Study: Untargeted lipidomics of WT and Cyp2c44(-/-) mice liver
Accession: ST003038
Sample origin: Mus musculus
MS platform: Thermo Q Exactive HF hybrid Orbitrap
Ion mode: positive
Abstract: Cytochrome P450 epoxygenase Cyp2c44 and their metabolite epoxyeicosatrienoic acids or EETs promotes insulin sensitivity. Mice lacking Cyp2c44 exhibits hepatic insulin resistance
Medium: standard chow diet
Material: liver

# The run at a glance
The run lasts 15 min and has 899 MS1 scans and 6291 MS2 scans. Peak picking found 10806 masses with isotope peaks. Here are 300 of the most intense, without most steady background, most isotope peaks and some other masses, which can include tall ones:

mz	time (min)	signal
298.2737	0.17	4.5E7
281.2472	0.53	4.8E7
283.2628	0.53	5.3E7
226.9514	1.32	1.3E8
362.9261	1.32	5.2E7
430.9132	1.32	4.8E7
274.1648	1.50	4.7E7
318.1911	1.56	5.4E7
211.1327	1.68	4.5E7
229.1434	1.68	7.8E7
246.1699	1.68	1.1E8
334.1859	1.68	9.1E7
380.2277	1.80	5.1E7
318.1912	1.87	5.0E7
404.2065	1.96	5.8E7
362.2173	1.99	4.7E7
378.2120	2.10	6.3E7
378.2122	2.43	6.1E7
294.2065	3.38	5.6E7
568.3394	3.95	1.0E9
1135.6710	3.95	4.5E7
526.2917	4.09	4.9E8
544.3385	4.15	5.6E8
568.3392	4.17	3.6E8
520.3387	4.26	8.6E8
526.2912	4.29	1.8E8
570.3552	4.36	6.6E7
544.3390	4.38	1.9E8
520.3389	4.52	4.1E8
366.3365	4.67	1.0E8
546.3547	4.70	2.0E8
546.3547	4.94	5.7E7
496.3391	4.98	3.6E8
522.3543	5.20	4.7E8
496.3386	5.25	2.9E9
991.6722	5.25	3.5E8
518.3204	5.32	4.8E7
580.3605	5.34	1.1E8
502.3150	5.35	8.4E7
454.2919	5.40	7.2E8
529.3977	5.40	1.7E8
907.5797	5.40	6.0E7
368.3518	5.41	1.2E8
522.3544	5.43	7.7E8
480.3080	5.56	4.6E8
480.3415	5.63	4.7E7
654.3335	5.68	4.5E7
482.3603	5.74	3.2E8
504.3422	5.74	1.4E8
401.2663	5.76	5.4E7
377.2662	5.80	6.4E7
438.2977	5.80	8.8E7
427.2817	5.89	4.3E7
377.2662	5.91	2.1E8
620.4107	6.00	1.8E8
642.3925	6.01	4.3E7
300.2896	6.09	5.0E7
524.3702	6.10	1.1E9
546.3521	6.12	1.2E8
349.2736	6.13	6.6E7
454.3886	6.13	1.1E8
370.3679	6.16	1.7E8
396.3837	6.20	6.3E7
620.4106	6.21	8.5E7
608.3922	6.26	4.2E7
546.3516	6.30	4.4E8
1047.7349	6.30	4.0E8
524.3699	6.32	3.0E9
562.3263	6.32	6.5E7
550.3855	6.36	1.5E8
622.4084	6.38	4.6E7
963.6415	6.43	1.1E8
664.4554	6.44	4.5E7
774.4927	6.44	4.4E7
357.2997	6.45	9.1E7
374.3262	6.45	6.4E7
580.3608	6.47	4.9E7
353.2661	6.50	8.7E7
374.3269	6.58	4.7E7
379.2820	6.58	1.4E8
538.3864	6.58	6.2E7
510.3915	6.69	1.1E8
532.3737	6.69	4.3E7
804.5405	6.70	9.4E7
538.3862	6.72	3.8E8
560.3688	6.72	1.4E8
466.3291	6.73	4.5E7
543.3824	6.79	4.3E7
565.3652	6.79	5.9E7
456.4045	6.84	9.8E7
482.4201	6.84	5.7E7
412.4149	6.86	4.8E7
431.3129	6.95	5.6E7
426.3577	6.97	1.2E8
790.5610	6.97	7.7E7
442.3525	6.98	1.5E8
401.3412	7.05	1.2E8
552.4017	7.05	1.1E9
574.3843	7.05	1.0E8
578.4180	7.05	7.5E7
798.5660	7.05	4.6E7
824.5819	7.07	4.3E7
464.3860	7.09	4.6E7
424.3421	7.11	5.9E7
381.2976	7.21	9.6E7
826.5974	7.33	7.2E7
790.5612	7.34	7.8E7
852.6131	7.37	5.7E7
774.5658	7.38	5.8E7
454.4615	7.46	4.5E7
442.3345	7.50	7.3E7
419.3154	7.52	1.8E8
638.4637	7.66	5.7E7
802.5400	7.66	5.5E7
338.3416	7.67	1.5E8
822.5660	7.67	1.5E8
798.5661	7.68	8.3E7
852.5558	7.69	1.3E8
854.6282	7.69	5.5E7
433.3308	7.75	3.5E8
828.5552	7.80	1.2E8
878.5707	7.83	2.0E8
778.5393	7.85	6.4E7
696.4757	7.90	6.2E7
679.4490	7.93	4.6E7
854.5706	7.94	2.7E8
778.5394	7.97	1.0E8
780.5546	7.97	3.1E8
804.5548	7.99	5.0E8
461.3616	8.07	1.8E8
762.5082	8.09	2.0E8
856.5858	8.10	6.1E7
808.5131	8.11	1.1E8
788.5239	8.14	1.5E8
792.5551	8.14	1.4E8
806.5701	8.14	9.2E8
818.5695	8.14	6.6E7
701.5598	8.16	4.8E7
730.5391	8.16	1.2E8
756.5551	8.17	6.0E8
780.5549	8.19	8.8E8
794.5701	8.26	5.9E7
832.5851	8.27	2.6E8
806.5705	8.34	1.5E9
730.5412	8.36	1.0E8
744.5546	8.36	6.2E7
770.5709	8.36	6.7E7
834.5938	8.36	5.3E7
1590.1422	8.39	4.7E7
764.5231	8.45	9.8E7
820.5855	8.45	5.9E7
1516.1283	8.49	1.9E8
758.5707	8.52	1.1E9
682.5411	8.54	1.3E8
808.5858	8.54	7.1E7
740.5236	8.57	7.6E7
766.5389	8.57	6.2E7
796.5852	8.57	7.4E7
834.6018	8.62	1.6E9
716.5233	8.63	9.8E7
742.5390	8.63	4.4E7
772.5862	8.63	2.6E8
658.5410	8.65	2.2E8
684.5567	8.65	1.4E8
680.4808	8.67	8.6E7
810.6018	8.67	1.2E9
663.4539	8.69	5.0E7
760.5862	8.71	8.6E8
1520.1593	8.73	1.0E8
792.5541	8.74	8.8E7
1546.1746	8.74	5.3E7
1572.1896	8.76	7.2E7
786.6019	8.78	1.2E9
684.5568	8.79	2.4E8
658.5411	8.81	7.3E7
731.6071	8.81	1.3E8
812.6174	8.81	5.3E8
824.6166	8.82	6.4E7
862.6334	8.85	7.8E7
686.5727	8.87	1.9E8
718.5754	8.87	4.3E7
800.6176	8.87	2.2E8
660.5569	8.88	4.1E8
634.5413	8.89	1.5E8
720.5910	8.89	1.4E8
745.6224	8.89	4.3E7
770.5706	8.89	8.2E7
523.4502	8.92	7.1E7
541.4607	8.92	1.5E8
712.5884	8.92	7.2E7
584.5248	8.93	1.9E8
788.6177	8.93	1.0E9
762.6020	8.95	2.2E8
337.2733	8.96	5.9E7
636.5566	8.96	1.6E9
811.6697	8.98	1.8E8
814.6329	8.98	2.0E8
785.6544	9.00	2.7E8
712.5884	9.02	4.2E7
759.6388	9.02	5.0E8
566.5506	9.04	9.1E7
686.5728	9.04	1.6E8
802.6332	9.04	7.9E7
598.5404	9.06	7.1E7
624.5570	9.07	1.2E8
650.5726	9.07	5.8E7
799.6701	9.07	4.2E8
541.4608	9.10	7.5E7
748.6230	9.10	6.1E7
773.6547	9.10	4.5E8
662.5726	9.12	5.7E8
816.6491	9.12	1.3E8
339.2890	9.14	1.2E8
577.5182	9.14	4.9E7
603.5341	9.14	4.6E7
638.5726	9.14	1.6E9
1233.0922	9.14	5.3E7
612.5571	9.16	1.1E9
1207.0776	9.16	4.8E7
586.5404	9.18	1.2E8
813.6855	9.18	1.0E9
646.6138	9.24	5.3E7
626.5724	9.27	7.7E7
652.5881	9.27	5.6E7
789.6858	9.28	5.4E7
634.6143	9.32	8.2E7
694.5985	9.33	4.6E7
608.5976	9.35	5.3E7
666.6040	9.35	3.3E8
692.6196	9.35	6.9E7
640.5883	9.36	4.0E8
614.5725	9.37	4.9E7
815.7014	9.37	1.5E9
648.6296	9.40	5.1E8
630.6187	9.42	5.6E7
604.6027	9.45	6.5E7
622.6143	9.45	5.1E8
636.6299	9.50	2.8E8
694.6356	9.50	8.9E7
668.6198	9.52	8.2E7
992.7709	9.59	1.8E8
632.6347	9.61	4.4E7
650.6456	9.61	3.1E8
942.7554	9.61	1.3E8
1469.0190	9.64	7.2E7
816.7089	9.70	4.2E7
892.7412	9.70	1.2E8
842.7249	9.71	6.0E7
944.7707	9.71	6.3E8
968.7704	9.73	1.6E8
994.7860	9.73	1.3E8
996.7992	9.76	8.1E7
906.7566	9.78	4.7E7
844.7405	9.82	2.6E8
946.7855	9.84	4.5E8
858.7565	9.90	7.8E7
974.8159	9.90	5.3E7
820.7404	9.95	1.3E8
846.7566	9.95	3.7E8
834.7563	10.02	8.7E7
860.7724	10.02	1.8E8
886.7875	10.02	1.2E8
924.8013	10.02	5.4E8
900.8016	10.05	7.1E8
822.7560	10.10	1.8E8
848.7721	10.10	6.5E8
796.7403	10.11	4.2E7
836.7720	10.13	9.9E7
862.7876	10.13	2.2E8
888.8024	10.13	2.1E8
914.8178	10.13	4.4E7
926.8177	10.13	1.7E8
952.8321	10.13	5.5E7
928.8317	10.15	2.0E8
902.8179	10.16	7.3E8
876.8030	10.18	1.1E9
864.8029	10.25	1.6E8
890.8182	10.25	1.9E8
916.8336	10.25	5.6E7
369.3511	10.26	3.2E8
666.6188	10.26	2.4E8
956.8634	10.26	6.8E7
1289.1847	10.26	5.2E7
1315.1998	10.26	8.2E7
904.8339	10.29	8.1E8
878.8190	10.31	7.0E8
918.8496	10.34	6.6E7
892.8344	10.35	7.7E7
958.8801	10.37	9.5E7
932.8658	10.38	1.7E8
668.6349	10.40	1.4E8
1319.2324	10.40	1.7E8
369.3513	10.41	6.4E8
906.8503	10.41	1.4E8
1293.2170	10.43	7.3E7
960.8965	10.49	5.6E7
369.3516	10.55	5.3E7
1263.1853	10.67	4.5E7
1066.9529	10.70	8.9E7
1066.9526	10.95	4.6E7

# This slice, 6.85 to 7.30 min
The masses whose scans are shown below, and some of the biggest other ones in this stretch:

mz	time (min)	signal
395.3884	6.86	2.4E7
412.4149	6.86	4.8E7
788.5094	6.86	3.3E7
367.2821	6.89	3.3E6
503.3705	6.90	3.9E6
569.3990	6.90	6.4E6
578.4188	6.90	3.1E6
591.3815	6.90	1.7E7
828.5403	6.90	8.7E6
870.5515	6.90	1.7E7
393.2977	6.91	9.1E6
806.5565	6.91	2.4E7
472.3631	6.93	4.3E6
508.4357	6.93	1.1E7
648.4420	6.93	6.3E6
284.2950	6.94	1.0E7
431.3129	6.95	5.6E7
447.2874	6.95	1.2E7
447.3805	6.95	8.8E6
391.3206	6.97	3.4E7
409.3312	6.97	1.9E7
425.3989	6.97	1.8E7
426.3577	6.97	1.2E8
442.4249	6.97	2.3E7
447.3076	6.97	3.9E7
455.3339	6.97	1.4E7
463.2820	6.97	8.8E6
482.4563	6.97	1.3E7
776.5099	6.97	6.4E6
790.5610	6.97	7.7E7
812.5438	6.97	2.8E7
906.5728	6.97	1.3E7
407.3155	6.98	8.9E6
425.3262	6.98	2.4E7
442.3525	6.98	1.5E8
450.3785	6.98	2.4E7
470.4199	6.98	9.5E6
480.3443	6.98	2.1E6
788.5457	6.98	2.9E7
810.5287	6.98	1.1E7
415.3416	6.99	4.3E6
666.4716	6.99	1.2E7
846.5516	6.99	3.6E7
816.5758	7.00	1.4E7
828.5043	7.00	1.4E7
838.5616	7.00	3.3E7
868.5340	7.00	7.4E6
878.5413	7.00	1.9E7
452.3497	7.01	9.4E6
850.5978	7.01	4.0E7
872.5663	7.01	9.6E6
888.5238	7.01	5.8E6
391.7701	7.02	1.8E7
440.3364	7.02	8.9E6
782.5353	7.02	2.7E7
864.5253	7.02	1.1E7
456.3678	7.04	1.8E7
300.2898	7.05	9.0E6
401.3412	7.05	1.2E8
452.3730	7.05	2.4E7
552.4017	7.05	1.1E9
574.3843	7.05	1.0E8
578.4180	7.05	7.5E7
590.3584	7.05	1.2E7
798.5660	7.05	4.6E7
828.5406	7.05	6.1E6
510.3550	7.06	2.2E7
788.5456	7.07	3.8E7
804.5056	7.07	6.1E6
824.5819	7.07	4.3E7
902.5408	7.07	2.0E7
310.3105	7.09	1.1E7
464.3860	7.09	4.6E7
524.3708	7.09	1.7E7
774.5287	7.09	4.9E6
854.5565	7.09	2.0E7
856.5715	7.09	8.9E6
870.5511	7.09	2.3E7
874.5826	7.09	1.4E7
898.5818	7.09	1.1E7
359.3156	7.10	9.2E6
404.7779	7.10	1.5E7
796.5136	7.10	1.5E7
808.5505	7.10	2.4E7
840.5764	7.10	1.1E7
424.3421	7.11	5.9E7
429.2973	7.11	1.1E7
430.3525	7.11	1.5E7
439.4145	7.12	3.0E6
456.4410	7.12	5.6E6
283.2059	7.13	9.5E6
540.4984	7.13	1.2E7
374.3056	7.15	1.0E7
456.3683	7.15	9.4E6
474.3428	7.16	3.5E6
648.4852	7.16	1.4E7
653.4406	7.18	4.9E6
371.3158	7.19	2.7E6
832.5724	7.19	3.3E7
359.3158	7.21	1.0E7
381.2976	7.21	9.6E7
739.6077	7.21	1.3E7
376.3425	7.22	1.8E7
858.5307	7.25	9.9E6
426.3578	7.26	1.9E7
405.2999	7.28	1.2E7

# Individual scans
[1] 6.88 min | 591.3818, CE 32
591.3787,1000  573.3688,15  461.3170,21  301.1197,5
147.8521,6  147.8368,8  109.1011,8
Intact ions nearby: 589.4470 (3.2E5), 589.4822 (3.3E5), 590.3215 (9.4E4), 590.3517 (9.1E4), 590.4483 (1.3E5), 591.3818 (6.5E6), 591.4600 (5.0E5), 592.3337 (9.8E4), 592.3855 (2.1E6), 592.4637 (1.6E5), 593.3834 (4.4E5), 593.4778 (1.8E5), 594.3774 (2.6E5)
Losses from the precursor: H2O to 573.3688. Fragments with one fitting formula: 109.1011 C8H13+.

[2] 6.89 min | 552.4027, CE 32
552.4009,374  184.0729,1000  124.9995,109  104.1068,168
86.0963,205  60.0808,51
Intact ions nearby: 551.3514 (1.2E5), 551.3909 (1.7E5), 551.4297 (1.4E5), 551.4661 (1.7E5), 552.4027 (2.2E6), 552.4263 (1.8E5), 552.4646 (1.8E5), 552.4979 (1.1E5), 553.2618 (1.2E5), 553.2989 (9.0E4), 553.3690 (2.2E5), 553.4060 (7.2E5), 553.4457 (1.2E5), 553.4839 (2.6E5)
LPC 20:0, C28H58NO7P, [M+H]+; lysophosphatidylcholine by its class-specific fragments.
Peak assignments: 552.4009 C28H59NO7P+ precursor; 184.0729 C5H15NO4P+; 124.9995 C2H6O4P+; 104.1068 C5H14NO+; 86.0963 C5H12N+; 60.0808 C3H10N+

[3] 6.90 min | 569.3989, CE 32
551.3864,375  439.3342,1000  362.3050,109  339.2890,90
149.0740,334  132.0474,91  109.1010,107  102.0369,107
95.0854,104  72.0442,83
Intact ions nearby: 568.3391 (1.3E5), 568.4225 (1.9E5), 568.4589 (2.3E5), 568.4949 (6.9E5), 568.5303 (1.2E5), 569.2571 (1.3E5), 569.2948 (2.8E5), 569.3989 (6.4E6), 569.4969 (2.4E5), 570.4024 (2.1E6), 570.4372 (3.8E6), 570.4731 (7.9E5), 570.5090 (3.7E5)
Losses from the precursor: H2O to 551.3864. Fragments with one fitting formula: 109.1010 C8H13+, 95.0854 C7H11+, 72.0442 C3H6NO+. Candidate ion formulas, none certain: C31H57N2O5S+ 0.46.

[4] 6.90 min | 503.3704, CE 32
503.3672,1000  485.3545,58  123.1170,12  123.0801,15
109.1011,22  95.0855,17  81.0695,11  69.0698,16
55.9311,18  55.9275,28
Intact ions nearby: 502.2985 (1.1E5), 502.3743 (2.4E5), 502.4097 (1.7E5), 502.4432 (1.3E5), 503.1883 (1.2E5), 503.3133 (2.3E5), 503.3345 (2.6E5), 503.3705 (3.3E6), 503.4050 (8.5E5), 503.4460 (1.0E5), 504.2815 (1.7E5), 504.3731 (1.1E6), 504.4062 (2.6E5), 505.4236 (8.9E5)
Fragments with one fitting formula: 109.1011 C8H13+, 95.0855 C7H11+, 81.0695 C6H9+, 69.0698 C5H9+.

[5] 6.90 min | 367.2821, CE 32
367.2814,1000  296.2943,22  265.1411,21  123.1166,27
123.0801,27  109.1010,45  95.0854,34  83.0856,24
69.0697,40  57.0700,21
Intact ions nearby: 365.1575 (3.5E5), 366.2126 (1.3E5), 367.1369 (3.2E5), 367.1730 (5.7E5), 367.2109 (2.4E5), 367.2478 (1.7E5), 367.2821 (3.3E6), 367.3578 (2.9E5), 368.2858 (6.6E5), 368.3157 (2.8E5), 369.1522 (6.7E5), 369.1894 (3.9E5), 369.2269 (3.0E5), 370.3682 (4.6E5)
Candidate ion formulas, none certain: C22H39O4+ 0.75; C20H40NaO4+ 0.10. If C22H39O4+: fragments: 109.1010 C8H13+, 95.0854 C7H11+, 83.0856 C6H11+, 69.0697 C5H9+, 57.0700 C4H9+.

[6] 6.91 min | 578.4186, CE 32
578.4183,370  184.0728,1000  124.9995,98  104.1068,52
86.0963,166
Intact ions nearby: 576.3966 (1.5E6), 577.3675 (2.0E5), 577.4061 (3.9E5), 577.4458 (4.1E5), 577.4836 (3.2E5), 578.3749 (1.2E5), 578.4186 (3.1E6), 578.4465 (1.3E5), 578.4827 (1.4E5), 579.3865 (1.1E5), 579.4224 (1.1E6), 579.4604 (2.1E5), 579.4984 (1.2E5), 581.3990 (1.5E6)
Lipid: LPC 22:1 (C30H60NO7P, [M+H]+).
Peak assignments: 578.4183 C30H61NO7P+ precursor; 184.0728 C5H15NO4P+; 124.9995 C2H6O4P+; 104.1068 C5H14NO+; 86.0963 C5H12N+

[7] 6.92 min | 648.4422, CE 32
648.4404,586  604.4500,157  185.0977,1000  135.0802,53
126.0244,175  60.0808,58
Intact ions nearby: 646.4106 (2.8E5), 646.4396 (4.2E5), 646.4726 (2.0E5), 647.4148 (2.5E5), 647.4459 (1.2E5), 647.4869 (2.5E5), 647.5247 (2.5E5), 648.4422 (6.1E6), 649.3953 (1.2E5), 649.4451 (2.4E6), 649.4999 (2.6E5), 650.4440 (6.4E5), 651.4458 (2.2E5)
Losses from the precursor: CO2 to 604.4500. Fragments with one fitting formula: 60.0808 C3H10N+.

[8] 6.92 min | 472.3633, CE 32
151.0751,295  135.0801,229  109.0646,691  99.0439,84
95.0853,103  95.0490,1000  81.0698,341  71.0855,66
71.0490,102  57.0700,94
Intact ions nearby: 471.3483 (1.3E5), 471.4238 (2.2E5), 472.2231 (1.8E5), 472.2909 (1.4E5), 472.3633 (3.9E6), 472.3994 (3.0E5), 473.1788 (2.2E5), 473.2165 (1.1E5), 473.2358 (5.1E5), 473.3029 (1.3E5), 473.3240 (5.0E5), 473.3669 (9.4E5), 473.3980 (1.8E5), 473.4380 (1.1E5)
Likely formula C26H46O6 ([M+NH4]+, ion C26H50NO6+). Estimated probability 0.88.
Peak assignments: 151.0751 C9H11O2+; 135.0801 C9H11O+; 109.0646 C7H9O+; 99.0439 C5H7O2+; 95.0853 C7H11+; 95.0490 C6H7O+; 81.0698 C6H9+; 71.0855 C5H11+; 71.0490 C4H7O+; 57.0700 C4H9+

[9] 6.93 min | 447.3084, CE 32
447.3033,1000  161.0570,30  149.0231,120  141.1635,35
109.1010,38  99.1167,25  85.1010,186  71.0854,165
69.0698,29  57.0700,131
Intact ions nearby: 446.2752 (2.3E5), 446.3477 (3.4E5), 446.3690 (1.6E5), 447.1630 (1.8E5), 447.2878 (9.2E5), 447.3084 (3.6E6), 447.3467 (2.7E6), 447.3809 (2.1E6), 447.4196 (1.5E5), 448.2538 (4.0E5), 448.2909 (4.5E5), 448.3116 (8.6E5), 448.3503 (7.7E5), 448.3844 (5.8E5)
Candidate ion formulas, none certain: C27H43O5+ 0.61; C22H43N2O7+ 0.19; C25H44NaO5+ 0.11. If C27H43O5+: assigned product ions: 149.0231 C8H5O3+, 141.1635 C10H21+, 109.1010 C8H13+, 99.1167 C7H15+, 85.1010 C6H13+, 71.0854 C5H11+, 69.0698 C5H9+, 57.0700 C4H9+. The spectrum may be mixed.

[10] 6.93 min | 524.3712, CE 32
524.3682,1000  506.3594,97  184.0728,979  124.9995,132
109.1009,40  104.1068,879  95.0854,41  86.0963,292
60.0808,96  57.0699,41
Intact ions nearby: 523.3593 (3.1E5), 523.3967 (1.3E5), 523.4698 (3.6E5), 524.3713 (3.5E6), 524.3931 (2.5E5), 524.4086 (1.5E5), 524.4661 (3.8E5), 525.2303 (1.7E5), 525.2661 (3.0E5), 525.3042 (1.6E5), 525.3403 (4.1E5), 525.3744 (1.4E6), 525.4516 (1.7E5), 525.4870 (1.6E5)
Lipid: LPC 18:0 (C26H54NO7P, [M+H]+). Branching and the place of the chain on the backbone are not determined.
Peak assignments: 524.3682 C26H55NO7P+ precursor; 506.3594 C26H53NO6P+ (loss of H2O); 184.0728 C5H15NO4P+; 124.9995 C2H6O4P+; 109.1009 C8H13+; 104.1068 C5H14NO+; 95.0854 C7H11+; 86.0963 C5H12N+; 60.0808 C3H10N+; 57.0699 C4H9+

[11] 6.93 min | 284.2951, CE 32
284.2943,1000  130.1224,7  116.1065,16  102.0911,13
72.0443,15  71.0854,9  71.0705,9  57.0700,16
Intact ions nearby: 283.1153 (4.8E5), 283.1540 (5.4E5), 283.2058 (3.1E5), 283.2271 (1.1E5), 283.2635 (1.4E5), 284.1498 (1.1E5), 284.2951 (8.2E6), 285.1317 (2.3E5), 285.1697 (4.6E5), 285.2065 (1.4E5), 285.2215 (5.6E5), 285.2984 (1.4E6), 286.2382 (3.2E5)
Tentatively N,N-dimethylhexadecanamide, CCCCCCCCCCCCCCCC(=O)N(C)C or a related isomer (C18H37NO, [M+H]+). Estimated probability 0.61.
Peak assignments: 284.2943 C18H38NO+ precursor; 130.1224 C7H16NO+; 116.1065 C6H14NO+; 102.0911 C5H12NO+; 72.0443 C3H6NO+; 71.0854 C5H11+; 57.0700 C4H9+

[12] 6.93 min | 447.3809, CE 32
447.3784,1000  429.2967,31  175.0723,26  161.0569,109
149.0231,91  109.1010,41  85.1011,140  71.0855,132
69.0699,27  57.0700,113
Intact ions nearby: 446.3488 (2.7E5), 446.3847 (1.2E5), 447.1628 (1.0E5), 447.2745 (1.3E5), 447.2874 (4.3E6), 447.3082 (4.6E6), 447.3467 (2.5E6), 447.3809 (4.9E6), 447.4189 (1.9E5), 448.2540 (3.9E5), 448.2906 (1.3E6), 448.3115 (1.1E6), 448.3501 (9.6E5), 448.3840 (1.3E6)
Fragments with one fitting formula: 109.1010 C8H13+, 85.1011 C6H13+, 71.0855 C5H11+, 69.0699 C5H9+, 57.0700 C4H9+. Candidate ion formulas, none certain: C27H52NaO3+ 0.21. The spectrum may be mixed.

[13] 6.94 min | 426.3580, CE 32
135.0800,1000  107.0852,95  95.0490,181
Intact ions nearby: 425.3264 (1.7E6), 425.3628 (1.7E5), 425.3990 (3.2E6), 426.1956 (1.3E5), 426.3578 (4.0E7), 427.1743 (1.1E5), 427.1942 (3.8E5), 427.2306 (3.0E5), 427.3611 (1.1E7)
Likely formula C25H44O4 ([M+NH4]+, ion C25H48NO4+). Estimated probability 0.94.
Peak assignments: 135.0800 C9H11O+; 107.0852 C8H11+; 95.0490 C6H7O+

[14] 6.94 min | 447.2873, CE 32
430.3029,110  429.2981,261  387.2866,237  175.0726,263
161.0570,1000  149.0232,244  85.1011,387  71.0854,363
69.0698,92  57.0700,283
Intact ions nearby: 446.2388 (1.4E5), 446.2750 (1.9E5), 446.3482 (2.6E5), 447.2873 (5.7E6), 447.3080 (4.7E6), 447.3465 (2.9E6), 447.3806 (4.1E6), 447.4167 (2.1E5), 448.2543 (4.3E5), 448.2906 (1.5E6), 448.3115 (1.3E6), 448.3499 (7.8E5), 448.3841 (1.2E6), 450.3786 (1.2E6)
Appears at about the same time as scan 13, and together they fit one molecule, C25H44O4, as [M+NH4]+ there and [M+K]+ here. The ion is then C25H44KO4+.

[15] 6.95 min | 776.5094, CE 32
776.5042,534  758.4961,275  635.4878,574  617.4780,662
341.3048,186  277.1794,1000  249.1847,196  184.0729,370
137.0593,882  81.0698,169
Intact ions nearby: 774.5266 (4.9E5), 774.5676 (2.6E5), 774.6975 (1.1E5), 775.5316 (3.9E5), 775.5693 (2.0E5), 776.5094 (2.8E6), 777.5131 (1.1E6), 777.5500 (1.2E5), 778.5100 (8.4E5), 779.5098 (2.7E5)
Ion formula probably C40H75NO11P+. Estimated probability 0.77. Likely class: Glycerophospholipids.
Peak assignments: 776.5042 C40H75NO11P+ precursor; 758.4961 C40H73NO10P+ (loss of H2O); 635.4878 C38H67O7+; 617.4780 C38H65O6+; 341.3048 C21H41O3+; 277.1794 C17H25O3+; 249.1847 C16H25O2+; 184.0729 C5H15NO4P+; 137.0593 C8H9O2+; 81.0698 C6H9+

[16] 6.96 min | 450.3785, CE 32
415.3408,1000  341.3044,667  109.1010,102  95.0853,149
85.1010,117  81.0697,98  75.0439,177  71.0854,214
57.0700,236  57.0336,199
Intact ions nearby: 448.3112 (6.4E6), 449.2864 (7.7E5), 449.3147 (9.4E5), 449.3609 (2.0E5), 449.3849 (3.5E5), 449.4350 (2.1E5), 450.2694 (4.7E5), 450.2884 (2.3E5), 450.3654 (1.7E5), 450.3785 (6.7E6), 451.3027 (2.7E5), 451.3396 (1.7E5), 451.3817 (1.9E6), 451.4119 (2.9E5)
Tentatively 3-(2,3-Dihydroxypropoxy)-2-hydroxypropyl stearate, CCCCCCCCCCCCCCCCCC(=O)OCC(O)COCC(O)CO or a related isomer (C24H48O6, [M+NH4]+). Estimated probability 0.53. Likely class: Glycerolipids.
Peak assignments: 415.3408 C24H47O5+ (loss of H2O + NH3); 341.3044 C21H41O3+; 109.1010 C8H13+; 95.0853 C7H11+; 85.1010 C6H13+; 81.0697 C6H9+; 75.0439 C3H7O2+; 71.0854 C5H11+; 57.0700 C4H9+; 57.0336 C3H5O+

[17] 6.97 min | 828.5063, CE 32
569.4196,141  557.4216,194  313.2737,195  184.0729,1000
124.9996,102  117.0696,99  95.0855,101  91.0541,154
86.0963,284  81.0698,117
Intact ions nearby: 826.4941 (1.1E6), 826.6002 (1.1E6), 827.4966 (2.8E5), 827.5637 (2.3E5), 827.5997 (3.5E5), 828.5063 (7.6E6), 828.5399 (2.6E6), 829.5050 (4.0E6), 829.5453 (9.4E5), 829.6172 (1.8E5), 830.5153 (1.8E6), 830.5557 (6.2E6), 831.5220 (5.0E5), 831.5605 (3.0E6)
Fragments with one fitting formula: 117.0696 C9H9+, 95.0855 C7H11+, 91.0541 C7H7+, 86.0963 C5H12N+, 81.0698 C6H9+. Commonly read as 91.0541 (benzyl or tropylium), though other structures fit.

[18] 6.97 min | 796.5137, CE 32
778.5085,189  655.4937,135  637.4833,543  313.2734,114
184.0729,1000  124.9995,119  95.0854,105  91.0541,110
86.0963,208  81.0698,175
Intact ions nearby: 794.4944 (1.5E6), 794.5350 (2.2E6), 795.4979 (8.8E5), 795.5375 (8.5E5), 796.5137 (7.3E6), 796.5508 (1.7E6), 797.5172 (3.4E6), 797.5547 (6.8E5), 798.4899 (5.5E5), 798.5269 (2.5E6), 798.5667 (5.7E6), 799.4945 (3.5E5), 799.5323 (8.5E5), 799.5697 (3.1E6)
Losses from the precursor: C2H8NO4P to 655.4937. Fragments with one fitting formula: 95.0854 C7H11+, 91.0541 C7H7+, 86.0963 C5H12N+, 81.0698 C6H9+.

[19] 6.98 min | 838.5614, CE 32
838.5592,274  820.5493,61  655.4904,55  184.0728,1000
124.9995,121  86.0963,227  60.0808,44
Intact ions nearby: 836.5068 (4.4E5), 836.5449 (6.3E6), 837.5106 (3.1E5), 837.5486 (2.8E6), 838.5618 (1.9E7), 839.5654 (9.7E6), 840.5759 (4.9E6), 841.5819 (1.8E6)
Ion formula probably C44H82NNaO10P+. This ion alone may not settle the call. Estimated probability 0.58.
Peak assignments: 838.5592 C44H82NNaO10P+ precursor; 820.5493 C44H80NNaO9P+ (loss of H2O); 86.0963 C5H12N+; 60.0808 C3H10N+

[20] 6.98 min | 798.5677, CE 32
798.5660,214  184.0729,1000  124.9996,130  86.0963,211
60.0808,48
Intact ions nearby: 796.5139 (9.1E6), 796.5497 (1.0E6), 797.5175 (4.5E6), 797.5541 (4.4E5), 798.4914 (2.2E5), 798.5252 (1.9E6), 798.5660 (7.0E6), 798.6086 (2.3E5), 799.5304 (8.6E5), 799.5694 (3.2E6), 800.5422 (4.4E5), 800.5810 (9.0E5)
Lipid PC 36:4;O (C44H80NO9P, [M+H]+); chains and positions are not fixed. Estimated probability 0.95.
Peak assignments: 798.5660 C44H81NO9P+ precursor; 184.0729 C5H15NO4P+; 124.9996 C2H6O4P+; 86.0963 C5H12N+; 60.0808 C3H10N+

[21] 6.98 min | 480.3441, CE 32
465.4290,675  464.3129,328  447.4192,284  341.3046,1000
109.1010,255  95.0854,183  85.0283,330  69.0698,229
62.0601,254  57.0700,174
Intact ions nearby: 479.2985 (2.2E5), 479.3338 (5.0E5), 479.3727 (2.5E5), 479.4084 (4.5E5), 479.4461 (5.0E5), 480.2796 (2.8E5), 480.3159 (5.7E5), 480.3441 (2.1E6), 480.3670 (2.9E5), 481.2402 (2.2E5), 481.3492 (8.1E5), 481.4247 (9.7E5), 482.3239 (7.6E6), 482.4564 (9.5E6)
Ion formula probably C24H51NO6P+. Estimated probability 0.80.
Peak assignments: 464.3129 C23H47NO6P+ (loss of CH4); 341.3046 C21H41O3+; 109.1010 C8H13+; 95.0854 C7H11+; 85.0283 C4H5O2+; 69.0698 C5H9+; 62.0601 C2H8NO+; 57.0700 C4H9+
Structure candidates for C24H50NO6P [M+H]+, most likely first: 2-[2-aminoethoxy(hydroxy)phosphoryl]oxyethyl icosanoate, CCCCCCCCCCCCCCCCCCCC(=O)OCCOP(=O)(O)OCCN: 14%; CCCCCCCCCCCCCCCCCC(=O)OCC(C)COP(=O)(O)OCCN: 8%; other: 78%

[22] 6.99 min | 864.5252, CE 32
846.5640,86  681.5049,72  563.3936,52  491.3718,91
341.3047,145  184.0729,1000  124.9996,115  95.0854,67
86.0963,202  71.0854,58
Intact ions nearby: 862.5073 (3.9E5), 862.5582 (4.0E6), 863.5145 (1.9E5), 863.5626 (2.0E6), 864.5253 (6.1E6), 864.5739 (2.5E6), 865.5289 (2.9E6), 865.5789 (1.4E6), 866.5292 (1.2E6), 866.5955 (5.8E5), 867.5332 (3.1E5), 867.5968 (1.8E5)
Fragments with one fitting formula: 95.0854 C7H11+, 86.0963 C5H12N+, 71.0854 C5H11+.

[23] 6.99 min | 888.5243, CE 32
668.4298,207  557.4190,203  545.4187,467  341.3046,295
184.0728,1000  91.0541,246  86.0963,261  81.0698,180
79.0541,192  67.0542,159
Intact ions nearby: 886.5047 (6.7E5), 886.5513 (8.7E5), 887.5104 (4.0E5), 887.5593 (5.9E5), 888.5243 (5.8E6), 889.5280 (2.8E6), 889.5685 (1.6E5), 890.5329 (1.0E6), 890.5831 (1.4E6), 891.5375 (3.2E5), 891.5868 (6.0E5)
Fragments with one fitting formula: 91.0541 C7H7+, 86.0963 C5H12N+, 81.0698 C6H9+, 79.0541 C6H7+, 67.0542 C5H7+. Commonly read as 91.0541 (benzyl or tropylium), though other structures fit.

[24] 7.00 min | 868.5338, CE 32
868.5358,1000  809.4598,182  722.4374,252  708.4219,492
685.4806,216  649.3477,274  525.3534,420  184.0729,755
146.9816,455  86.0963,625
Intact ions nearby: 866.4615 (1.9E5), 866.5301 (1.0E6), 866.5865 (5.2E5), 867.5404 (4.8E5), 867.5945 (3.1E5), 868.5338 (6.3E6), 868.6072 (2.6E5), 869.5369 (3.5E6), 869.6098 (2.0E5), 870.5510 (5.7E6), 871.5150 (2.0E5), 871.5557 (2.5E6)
Losses from the precursor: C3H9N to 809.4598. Fragments with one fitting formula: 86.0963 C5H12N+.

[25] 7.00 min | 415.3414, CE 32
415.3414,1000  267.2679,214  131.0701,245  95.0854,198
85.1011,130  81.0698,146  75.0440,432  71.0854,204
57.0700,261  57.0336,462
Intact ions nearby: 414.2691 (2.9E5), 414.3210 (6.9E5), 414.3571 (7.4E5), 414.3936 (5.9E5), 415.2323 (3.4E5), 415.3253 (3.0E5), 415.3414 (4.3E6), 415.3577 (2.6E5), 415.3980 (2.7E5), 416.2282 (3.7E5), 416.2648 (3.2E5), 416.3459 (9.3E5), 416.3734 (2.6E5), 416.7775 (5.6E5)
Comes out with scan 16, and together they fit one molecule, C24H48O6, as [M+NH4]+ there and [M+H-H2O]+ here. So this ion is probably C24H47O5+.
Peak assignments: 415.3414 C24H47O5+ precursor; 267.2679 C18H35O+; 131.0701 C6H11O3+; 95.0854 C7H11+; 85.1011 C6H13+; 81.0698 C6H9+; 75.0440 C3H7O2+; 71.0854 C5H11+; 57.0700 C4H9+; 57.0336 C3H5O+
Structure candidates for C24H48O6 [M+H-H2O]+, most likely first: 3-(2,3-Dihydroxypropoxy)-2-hydroxypropyl stearate, CCCCCCCCCCCCCCCCCC(=O)OCC(O)COCC(O)CO: 11%; [2-(2,3-dihydroxypropoxy)-3-hydroxypropyl] octadecanoate, CCCCCCCCCCCCCCCCCC(=O)OCC(CO)OCC(O)CO: 3%; other: 86%

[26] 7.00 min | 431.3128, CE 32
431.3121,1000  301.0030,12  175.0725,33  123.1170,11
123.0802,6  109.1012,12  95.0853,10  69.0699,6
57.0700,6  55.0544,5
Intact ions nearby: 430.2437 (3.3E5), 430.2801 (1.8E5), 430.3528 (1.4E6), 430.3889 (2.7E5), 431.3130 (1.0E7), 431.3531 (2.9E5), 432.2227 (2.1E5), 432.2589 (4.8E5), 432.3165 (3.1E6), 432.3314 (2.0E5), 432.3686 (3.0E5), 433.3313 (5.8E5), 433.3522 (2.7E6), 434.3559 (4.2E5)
Comes out with scan 13, and together they fit one molecule, C25H44O4, as [M+NH4]+ there and [M+Na]+ here. The ion is then C25H44NaO4+.
Peak assignments: 431.3121 C25H44NaO4+ precursor; 175.0725 C9H12NaO2+; 109.1012 C8H13+; 95.0853 C7H11+; 69.0699 C5H9+; 57.0700 C4H9+; 55.0544 C4H7+

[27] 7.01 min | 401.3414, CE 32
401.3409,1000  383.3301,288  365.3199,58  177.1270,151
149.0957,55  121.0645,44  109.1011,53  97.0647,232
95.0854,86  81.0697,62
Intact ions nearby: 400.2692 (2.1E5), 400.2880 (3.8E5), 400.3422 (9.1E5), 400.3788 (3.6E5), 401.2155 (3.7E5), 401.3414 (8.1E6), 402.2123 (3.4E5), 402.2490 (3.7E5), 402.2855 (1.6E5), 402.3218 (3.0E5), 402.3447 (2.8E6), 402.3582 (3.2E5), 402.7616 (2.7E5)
[M+H]+ of C27H44O2; best candidate, uncertain: 7-alpha-hydroxy-4-cholesten-3-one, CC(C)CCCC(C)C1CCC2C3C(O)CC4=CC(=O)CCC4(C)C3CCC12C. Estimated probability 0.52. Likely class: Steroids and steroid derivatives.
Peak assignments: 401.3409 C27H45O2+ precursor; 383.3301 C27H43O+ (loss of H2O); 365.3199 C27H41+ (loss of 2 H2O); 177.1270 C12H17O+; 149.0957 C10H13O+; 121.0645 C8H9O+; 109.1011 C8H13+; 97.0647 C6H9O+; 95.0854 C7H11+; 81.0697 C6H9+
Structure candidates for C27H44O2 [M+H]+, most likely first: 7-alpha-hydroxy-4-cholesten-3-one, CC(C)CCCC(C)C1CCC2C3C(O)CC4=CC(=O)CCC4(C)C3CCC12C: 52%; CC(C)CCCC(C)C1CC(O)C2C3CC=C4CC(=O)CCC4(C)C3CCC12C: 8%; CC(C)CCCC(C)C1CCC2C3CC(O)C4=CC(=O)CCC4(C)C3CCC12C: 6%; CC(C)CCCC(C)C1CCC2C3CCC4=CC(=O)CCC4(C)C3C(O)CC12C: 5%; CC(C)CCCC(C)C1CCC2C3CCC4=CC(=O)CC(O)C4(C)C3CCC12C: 4%; other: 25%

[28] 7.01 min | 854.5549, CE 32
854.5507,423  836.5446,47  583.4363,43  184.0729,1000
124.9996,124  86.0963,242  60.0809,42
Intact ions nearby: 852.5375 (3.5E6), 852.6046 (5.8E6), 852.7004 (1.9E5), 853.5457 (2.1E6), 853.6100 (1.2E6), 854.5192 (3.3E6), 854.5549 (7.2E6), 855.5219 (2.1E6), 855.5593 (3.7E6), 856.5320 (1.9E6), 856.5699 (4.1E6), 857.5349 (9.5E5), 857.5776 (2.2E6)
A weak lead: PC 38:6;O3, C46H80NO11P, [M+H]+. Estimated probability 0.61.
Peak assignments: 854.5507 C46H81NO11P+ precursor; 836.5446 C46H79NO10P+ (loss of H2O); 583.4363 C37H59O5+; 184.0729 C5H15NO4P+; 124.9996 C2H6O4P+; 86.0963 C5H12N+; 60.0809 C3H10N+

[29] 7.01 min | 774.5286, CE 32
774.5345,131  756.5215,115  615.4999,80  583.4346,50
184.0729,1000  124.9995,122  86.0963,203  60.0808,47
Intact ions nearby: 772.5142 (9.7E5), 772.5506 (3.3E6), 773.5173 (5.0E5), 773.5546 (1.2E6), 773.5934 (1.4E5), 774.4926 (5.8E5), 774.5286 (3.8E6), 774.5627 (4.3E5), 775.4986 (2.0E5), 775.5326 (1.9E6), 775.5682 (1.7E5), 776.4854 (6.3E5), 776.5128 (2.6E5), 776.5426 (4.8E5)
Ion formula probably C41H77NO10P+. A better scan would help confirm this. Estimated probability 0.73.
Peak assignments: 774.5345 C41H77NO10P+ precursor; 615.4999 C39H67O5+; 583.4346 C30H64O8P+; 184.0729 C5H15NO4P+; 124.9995 C2H6O4P+; 86.0963 C5H12N+; 60.0808 C3H10N+

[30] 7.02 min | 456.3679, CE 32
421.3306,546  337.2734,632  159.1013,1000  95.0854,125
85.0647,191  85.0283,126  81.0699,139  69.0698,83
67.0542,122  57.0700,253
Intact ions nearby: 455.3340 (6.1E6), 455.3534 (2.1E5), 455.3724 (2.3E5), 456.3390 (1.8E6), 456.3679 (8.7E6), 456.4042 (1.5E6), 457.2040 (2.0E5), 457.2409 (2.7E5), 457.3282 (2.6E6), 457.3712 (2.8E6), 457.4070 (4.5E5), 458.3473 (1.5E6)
Ion formula probably C26H50NO5+.
Peak assignments: 421.3306 C26H45O4+ (loss of H2O + NH3); 337.2734 C21H37O3+; 159.1013 C8H15O3+; 95.0854 C7H11+; 85.0647 C5H9O+; 85.0283 C4H5O2+; 81.0699 C6H9+; 69.0698 C5H9+; 67.0542 C5H7+; 57.0700 C4H9+

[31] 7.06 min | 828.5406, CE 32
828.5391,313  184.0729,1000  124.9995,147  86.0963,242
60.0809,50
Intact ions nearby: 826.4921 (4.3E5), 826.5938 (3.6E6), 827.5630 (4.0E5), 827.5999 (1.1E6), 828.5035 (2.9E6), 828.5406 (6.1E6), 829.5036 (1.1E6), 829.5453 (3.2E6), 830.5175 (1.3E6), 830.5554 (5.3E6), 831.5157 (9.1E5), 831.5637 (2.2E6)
Ion formula probably C44H79NO11P+. Estimated probability 0.87.
Peak assignments: 828.5391 C44H79NO11P+ precursor; 184.0729 C5H15NO4P+; 124.9995 C2H6O4P+; 86.0963 C5H12N+; 60.0809 C3H10N+

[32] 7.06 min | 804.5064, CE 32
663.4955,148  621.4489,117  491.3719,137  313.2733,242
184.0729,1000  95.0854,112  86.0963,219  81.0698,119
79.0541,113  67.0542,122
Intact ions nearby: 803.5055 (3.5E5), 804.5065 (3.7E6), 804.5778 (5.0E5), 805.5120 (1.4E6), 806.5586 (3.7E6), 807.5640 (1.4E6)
Fragments with one fitting formula: 95.0854 C7H11+, 86.0963 C5H12N+, 81.0698 C6H9+, 79.0541 C6H7+, 67.0542 C5H7+.

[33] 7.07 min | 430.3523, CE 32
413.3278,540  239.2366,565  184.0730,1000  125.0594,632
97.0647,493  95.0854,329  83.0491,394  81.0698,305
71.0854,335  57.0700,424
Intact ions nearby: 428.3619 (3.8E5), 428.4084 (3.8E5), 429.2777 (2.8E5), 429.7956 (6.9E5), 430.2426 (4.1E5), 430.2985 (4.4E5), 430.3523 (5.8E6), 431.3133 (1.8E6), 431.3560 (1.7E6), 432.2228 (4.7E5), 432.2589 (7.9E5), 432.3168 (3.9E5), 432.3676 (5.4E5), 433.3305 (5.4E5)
Fragments with one fitting formula: 95.0854 C7H11+, 81.0698 C6H9+, 71.0854 C5H11+, 57.0700 C4H9+.

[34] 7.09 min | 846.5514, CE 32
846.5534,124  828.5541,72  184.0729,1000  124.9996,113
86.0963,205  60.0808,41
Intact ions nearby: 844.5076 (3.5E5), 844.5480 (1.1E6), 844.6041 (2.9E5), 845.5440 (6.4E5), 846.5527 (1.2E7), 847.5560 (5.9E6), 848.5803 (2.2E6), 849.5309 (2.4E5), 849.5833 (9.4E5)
A weak lead: PC 36:4;O4, C44H80NO12P, [M+H]+. Estimated probability 0.51.
Peak assignments: 846.5534 C44H81NO12P+ precursor; 184.0729 C5H15NO4P+; 124.9996 C2H6O4P+; 86.0963 C5H12N+; 60.0808 C3H10N+

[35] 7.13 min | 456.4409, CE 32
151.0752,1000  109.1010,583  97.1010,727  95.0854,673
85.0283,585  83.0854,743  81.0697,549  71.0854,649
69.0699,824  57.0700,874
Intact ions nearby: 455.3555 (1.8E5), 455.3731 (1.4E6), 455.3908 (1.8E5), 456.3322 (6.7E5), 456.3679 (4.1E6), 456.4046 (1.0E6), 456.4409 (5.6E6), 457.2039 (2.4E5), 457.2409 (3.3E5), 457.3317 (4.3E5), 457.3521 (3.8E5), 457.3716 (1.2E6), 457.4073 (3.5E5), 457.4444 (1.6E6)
The ion is C28H58NO3+. This ion alone may not settle the call. Estimated probability 0.93. The spectrum may be mixed.
Peak assignments: 109.1010 C8H13+; 97.1010 C7H13+; 95.0854 C7H11+; 85.0283 C4H5O2+; 83.0854 C6H11+; 81.0697 C6H9+; 71.0854 C5H11+; 69.0699 C5H9+; 57.0700 C4H9+

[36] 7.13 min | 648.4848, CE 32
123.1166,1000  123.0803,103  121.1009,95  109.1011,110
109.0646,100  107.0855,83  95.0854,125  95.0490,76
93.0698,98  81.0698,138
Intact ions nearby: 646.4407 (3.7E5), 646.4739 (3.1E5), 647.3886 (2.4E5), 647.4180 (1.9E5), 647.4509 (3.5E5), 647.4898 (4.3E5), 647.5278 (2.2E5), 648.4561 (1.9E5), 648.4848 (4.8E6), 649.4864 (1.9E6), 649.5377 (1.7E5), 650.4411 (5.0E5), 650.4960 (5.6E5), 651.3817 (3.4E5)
Candidate ion formulas, none certain: C38H66NO7+ 0.61. If C38H66NO7+: fragments: 109.1011 C8H13+, 109.0646 C7H9O+, 107.0855 C8H11+, 95.0854 C7H11+, 95.0490 C6H7O+, 93.0698 C7H9+, 81.0698 C6H9+.

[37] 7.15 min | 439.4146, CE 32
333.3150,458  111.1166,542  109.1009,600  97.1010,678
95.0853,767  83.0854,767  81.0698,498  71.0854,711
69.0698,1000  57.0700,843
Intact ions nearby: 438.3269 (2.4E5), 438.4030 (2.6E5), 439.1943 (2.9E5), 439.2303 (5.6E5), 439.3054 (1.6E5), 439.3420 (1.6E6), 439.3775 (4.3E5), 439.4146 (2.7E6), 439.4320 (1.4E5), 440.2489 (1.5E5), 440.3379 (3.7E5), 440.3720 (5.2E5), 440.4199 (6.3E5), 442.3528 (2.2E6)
Likely formula C28H54O3 ([M+H]+, ion C28H55O3+). Estimated probability 0.70. The spectrum may be mixed.
Peak assignments: 111.1166 C8H15+; 109.1009 C8H13+; 97.1010 C7H13+; 95.0853 C7H11+; 83.0854 C6H11+; 81.0698 C6H9+; 71.0854 C5H11+; 69.0698 C5H9+; 57.0700 C4H9+

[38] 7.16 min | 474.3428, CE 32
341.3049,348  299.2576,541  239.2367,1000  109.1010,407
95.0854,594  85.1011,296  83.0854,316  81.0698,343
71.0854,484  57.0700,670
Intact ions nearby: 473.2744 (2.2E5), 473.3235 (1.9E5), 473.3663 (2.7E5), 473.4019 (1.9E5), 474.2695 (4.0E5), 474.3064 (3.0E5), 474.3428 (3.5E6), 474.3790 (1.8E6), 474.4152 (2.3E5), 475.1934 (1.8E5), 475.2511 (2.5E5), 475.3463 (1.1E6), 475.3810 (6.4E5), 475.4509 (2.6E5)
Candidate ion formulas, none certain: C25H48NO7+ 0.67. If C25H48NO7+: fragment formulas: 341.3049 C21H41O3+, 299.2576 C18H35O3+, 239.2367 C16H31O+, 109.1010 C8H13+, 95.0854 C7H11+, 85.1011 C6H13+, 83.0854 C6H11+, 81.0698 C6H9+, 71.0854 C5H11+, 57.0700 C4H9+.

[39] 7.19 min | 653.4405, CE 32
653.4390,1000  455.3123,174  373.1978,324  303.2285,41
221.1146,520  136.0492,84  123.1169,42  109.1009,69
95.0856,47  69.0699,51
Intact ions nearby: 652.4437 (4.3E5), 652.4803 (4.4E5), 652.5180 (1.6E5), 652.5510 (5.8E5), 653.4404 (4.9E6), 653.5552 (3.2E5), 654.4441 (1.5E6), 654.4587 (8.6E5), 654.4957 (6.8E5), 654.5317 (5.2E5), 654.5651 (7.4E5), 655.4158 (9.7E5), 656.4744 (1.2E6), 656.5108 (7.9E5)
Fragments with one fitting formula: 109.1009 C8H13+, 95.0856 C7H11+, 69.0699 C5H9+. Candidate ion formulas, none certain: C38H62NaO7+ 0.10.

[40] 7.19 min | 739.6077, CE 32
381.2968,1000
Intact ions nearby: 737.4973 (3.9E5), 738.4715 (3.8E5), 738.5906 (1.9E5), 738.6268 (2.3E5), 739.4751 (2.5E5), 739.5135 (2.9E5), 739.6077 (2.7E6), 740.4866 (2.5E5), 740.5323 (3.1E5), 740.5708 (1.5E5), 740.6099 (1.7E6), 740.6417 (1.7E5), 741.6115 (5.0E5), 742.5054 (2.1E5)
The ion is C42H84NaO8+. A better scan would help confirm this. Estimated probability 0.94.

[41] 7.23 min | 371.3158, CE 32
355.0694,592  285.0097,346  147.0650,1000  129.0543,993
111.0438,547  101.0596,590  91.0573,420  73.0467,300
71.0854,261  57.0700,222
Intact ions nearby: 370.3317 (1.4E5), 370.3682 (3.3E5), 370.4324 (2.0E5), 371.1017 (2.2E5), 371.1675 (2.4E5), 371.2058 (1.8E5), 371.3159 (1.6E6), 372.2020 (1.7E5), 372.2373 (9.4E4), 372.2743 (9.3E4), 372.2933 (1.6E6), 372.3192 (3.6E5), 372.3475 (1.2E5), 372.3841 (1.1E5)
[M+H]+ of C22H42O4; best candidate, uncertain: Di(2-ethylhexyl) adipate, CCCCC(CC)COC(=O)CCCCC(=O)OCC(CC)CCCC. Estimated probability 0.68. Likely class: Fatty Acyls.
Peak assignments: 147.0650 C6H11O4+; 129.0543 C6H9O3+; 111.0438 C6H7O2+; 101.0596 C5H9O2+; 71.0854 C5H11+; 57.0700 C4H9+
Structure candidates for C22H42O4 [M+H]+, most likely first: Di(2-ethylhexyl) adipate, CCCCC(CC)COC(=O)CCCCC(=O)OCC(CC)CCCC: 68%; Dioctyl adipate, CCCCCCCCOC(=O)CCCCC(=O)OCCCCCCCC: 7%; other: 25%

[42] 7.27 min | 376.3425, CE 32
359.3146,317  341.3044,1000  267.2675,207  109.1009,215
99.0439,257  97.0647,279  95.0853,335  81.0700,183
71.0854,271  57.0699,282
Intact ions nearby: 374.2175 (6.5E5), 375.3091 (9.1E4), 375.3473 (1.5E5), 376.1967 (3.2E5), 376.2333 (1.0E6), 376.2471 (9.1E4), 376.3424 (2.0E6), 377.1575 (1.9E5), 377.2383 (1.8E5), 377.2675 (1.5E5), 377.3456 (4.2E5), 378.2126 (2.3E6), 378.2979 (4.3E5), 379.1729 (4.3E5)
Probably MG 18:0, C21H42O4, as [M+NH4]+. Estimated probability 0.79.
Peak assignments: 359.3146 C21H43O4+ (loss of NH3); 341.3044 C21H41O3+ (loss of H2O + NH3); 267.2675 C18H35O+; 109.1009 C8H13+; 99.0439 C5H7O2+; 97.0647 C6H9O+; 95.0853 C7H11+; 81.0700 C6H9+; 71.0854 C5H11+; 57.0699 C4H9+

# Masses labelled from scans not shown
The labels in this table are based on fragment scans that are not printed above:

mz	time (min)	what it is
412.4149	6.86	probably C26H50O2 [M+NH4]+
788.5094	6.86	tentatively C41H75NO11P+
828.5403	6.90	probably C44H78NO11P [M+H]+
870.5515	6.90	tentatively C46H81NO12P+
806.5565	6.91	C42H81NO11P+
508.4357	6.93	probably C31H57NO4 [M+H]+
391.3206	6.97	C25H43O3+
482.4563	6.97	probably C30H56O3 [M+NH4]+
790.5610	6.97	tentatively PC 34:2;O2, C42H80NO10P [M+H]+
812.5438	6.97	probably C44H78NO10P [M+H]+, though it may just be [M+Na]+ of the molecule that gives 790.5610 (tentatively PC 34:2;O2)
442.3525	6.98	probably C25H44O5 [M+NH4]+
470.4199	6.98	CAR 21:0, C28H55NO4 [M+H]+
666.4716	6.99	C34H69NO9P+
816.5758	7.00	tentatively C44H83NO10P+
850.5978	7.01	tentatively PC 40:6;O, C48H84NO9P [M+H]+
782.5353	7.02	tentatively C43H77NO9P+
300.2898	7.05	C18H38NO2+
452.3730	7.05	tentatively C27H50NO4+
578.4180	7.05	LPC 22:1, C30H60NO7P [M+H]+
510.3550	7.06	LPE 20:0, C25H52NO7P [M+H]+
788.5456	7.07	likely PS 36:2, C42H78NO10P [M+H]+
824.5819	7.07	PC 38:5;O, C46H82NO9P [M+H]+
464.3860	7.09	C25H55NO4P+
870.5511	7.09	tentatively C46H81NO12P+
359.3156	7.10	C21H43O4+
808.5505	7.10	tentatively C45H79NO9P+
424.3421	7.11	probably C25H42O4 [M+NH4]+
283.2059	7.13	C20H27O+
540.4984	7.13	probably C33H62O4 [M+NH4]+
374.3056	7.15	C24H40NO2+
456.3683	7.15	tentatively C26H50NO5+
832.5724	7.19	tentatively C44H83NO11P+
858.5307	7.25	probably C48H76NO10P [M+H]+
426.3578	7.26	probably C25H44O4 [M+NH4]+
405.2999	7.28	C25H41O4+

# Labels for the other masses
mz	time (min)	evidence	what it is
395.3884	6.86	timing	probably [M+H]+ of the molecule that gives 412.4149 (C26H50O2)
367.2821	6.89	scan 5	unknown
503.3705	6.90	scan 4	unknown
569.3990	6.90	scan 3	unknown
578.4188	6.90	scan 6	LPC 22:1, C30H60NO7P [M+H]+
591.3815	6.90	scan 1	unknown
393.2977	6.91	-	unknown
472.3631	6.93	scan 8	probably C26H46O6 [M+NH4]+
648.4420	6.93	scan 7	unknown
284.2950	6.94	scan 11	tentatively N,N-dimethylhexadecanamide or an isomer, C18H37NO [M+H]+, usually a lab contaminant
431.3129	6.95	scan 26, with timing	probably [M+Na]+ of the molecule that gives 426.3577 (C25H44O4)
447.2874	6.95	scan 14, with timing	probably [M+K]+ of the molecule that gives 426.3577 (C25H44O4)
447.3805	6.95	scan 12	unknown
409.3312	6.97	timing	probably [M+H]+ of the molecule that gives 426.3577 (C25H44O4)
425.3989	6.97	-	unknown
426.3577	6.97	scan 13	probably C25H44O4 [M+NH4]+
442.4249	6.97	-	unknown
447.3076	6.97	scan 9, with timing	probably [M+Na]+ of the molecule that gives 442.3525 (C25H44O5)
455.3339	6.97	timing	probably [M+Na]+ of the molecule that gives 450.3785 (C24H48O6), usually a lab contaminant
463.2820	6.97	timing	probably [M+K]+ of the molecule that gives 442.3525 (C25H44O5)
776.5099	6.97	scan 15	tentatively C40H75NO11P+
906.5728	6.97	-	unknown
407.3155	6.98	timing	probably [M+H-H2O]+ of the molecule that gives 442.3525 (C25H44O5)
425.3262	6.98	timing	probably [M+H]+ of the molecule that gives 442.3525 (C25H44O5)
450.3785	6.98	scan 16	tentatively 3-(2,3-Dihydroxypropoxy)-2-hydroxypropyl stearate or an isomer, C24H48O6 [M+NH4]+, usually a lab contaminant
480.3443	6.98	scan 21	tentatively C24H51NO6P+
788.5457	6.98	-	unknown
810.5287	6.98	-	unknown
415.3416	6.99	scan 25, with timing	probably [M+H-H2O]+ of the molecule that gives 450.3785 (C24H48O6), usually a lab contaminant
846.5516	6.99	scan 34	tentatively PC 36:4;O4, C44H80NO12P [M+H]+
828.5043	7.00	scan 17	unknown
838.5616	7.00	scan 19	tentatively C44H82NNaO10P+
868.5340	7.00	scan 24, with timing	probably [M+Na]+ of the molecule that gives 846.5516 (tentatively PC 36:4;O4)
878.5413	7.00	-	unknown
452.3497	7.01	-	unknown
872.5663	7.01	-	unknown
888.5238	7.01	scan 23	unknown
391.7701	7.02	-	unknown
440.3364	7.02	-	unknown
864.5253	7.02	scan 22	unknown
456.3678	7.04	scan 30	tentatively C26H50NO5+
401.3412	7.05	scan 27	tentatively 7-alpha-hydroxy-4-cholesten-3-one, C27H44O2 [M+H]+
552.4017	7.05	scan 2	LPC 20:0, C28H58NO7P [M+H]+
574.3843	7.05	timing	probably [M+Na]+ of the molecule that gives 552.4017 (LPC 20:0)
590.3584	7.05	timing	probably [M+K]+ of the molecule that gives 552.4017 (LPC 20:0)
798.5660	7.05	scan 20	PC 36:4;O, C44H80NO9P [M+H]+
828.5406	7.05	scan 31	tentatively C44H79NO11P+
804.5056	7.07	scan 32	unknown
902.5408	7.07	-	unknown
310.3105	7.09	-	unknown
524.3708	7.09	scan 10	LPC 18:0, C26H54NO7P [M+H]+
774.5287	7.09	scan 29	tentatively C41H77NO10P+
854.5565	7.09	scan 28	tentatively PC 38:6;O3, C46H80NO11P [M+H]+
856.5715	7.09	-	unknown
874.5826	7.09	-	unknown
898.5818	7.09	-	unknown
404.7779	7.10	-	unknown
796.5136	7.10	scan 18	unknown
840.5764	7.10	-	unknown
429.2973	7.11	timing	probably [M+Na]+ of the molecule that gives 424.3421 (C25H42O4)
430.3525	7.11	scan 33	unknown
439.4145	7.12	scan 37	probably C28H54O3 [M+H]+ (the spectrum may be mixed)
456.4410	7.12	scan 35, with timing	probably [M+NH4]+ of the molecule that gives 439.4145 (C28H54O3)
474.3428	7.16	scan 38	unknown
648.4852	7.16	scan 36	unknown
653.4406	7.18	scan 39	unknown
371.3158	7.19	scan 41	tentatively Di(2-ethylhexyl) adipate, C22H42O4 [M+H]+, usually a lab contaminant
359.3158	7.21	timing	probably [M+H]+ of the molecule that gives 376.3425 (likely MG 18:0)
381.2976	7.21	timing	probably [M+Na]+ of the molecule that gives 376.3425 (likely MG 18:0)
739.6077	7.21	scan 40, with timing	probably [2M+Na]+ of the molecule that gives 376.3425 (likely MG 18:0)
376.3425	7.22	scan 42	likely MG 18:0, C21H42O4 [M+NH4]+

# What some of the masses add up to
- At 6.86 min, 2 masses probably come from one molecule, C26H50O2: 412.4149 [M+NH4]+ and 395.3884 [M+H]+.
- At 6.97 min, 4 masses probably come from one molecule, C25H44O4: 426.3577 [M+NH4]+, 409.3312 [M+H]+, 431.3129 [M+Na]+ and 447.2874 [M+K]+.
- At 6.98 min, 3 masses probably come from one molecule, tentatively 3-(2,3-Dihydroxypropoxy)-2-hydroxypropyl stearate or an isomer (C24H48O6), usually a lab contaminant: 450.3785 [M+NH4]+, 455.3339 [M+Na]+ and 415.3416 [M+H-H2O]+.
- At 6.98 min, 5 masses probably come from one molecule, C25H44O5: 442.3525 [M+NH4]+, 425.3262 [M+H]+, 447.3076 [M+Na]+, 463.2820 [M+K]+ and 407.3155 [M+H-H2O]+.
- At 6.99 min, 2 masses probably come from one molecule, tentatively PC 36:4;O4 (C44H80NO12P): 846.5516 [M+H]+ and 868.5340 [M+Na]+.
- At 7.05 min, 3 masses probably come from one molecule, LPC 20:0 (C28H58NO7P): 552.4017 [M+H]+, 574.3843 [M+Na]+ and 590.3584 [M+K]+.
- At 7.11 min, 2 masses probably come from one molecule, C25H42O4: 424.3421 [M+NH4]+ and 429.2973 [M+Na]+.
- At 7.12 min, 2 masses probably come from one molecule, C28H54O3: 439.4145 [M+H]+ and 456.4410 [M+NH4]+.
- At 7.22 min, 4 masses probably come from one molecule, likely MG 18:0 (C21H42O4): 376.3425 [M+NH4]+, 359.3158 [M+H]+, 381.2976 [M+Na]+ and 739.6077 [2M+Na]+.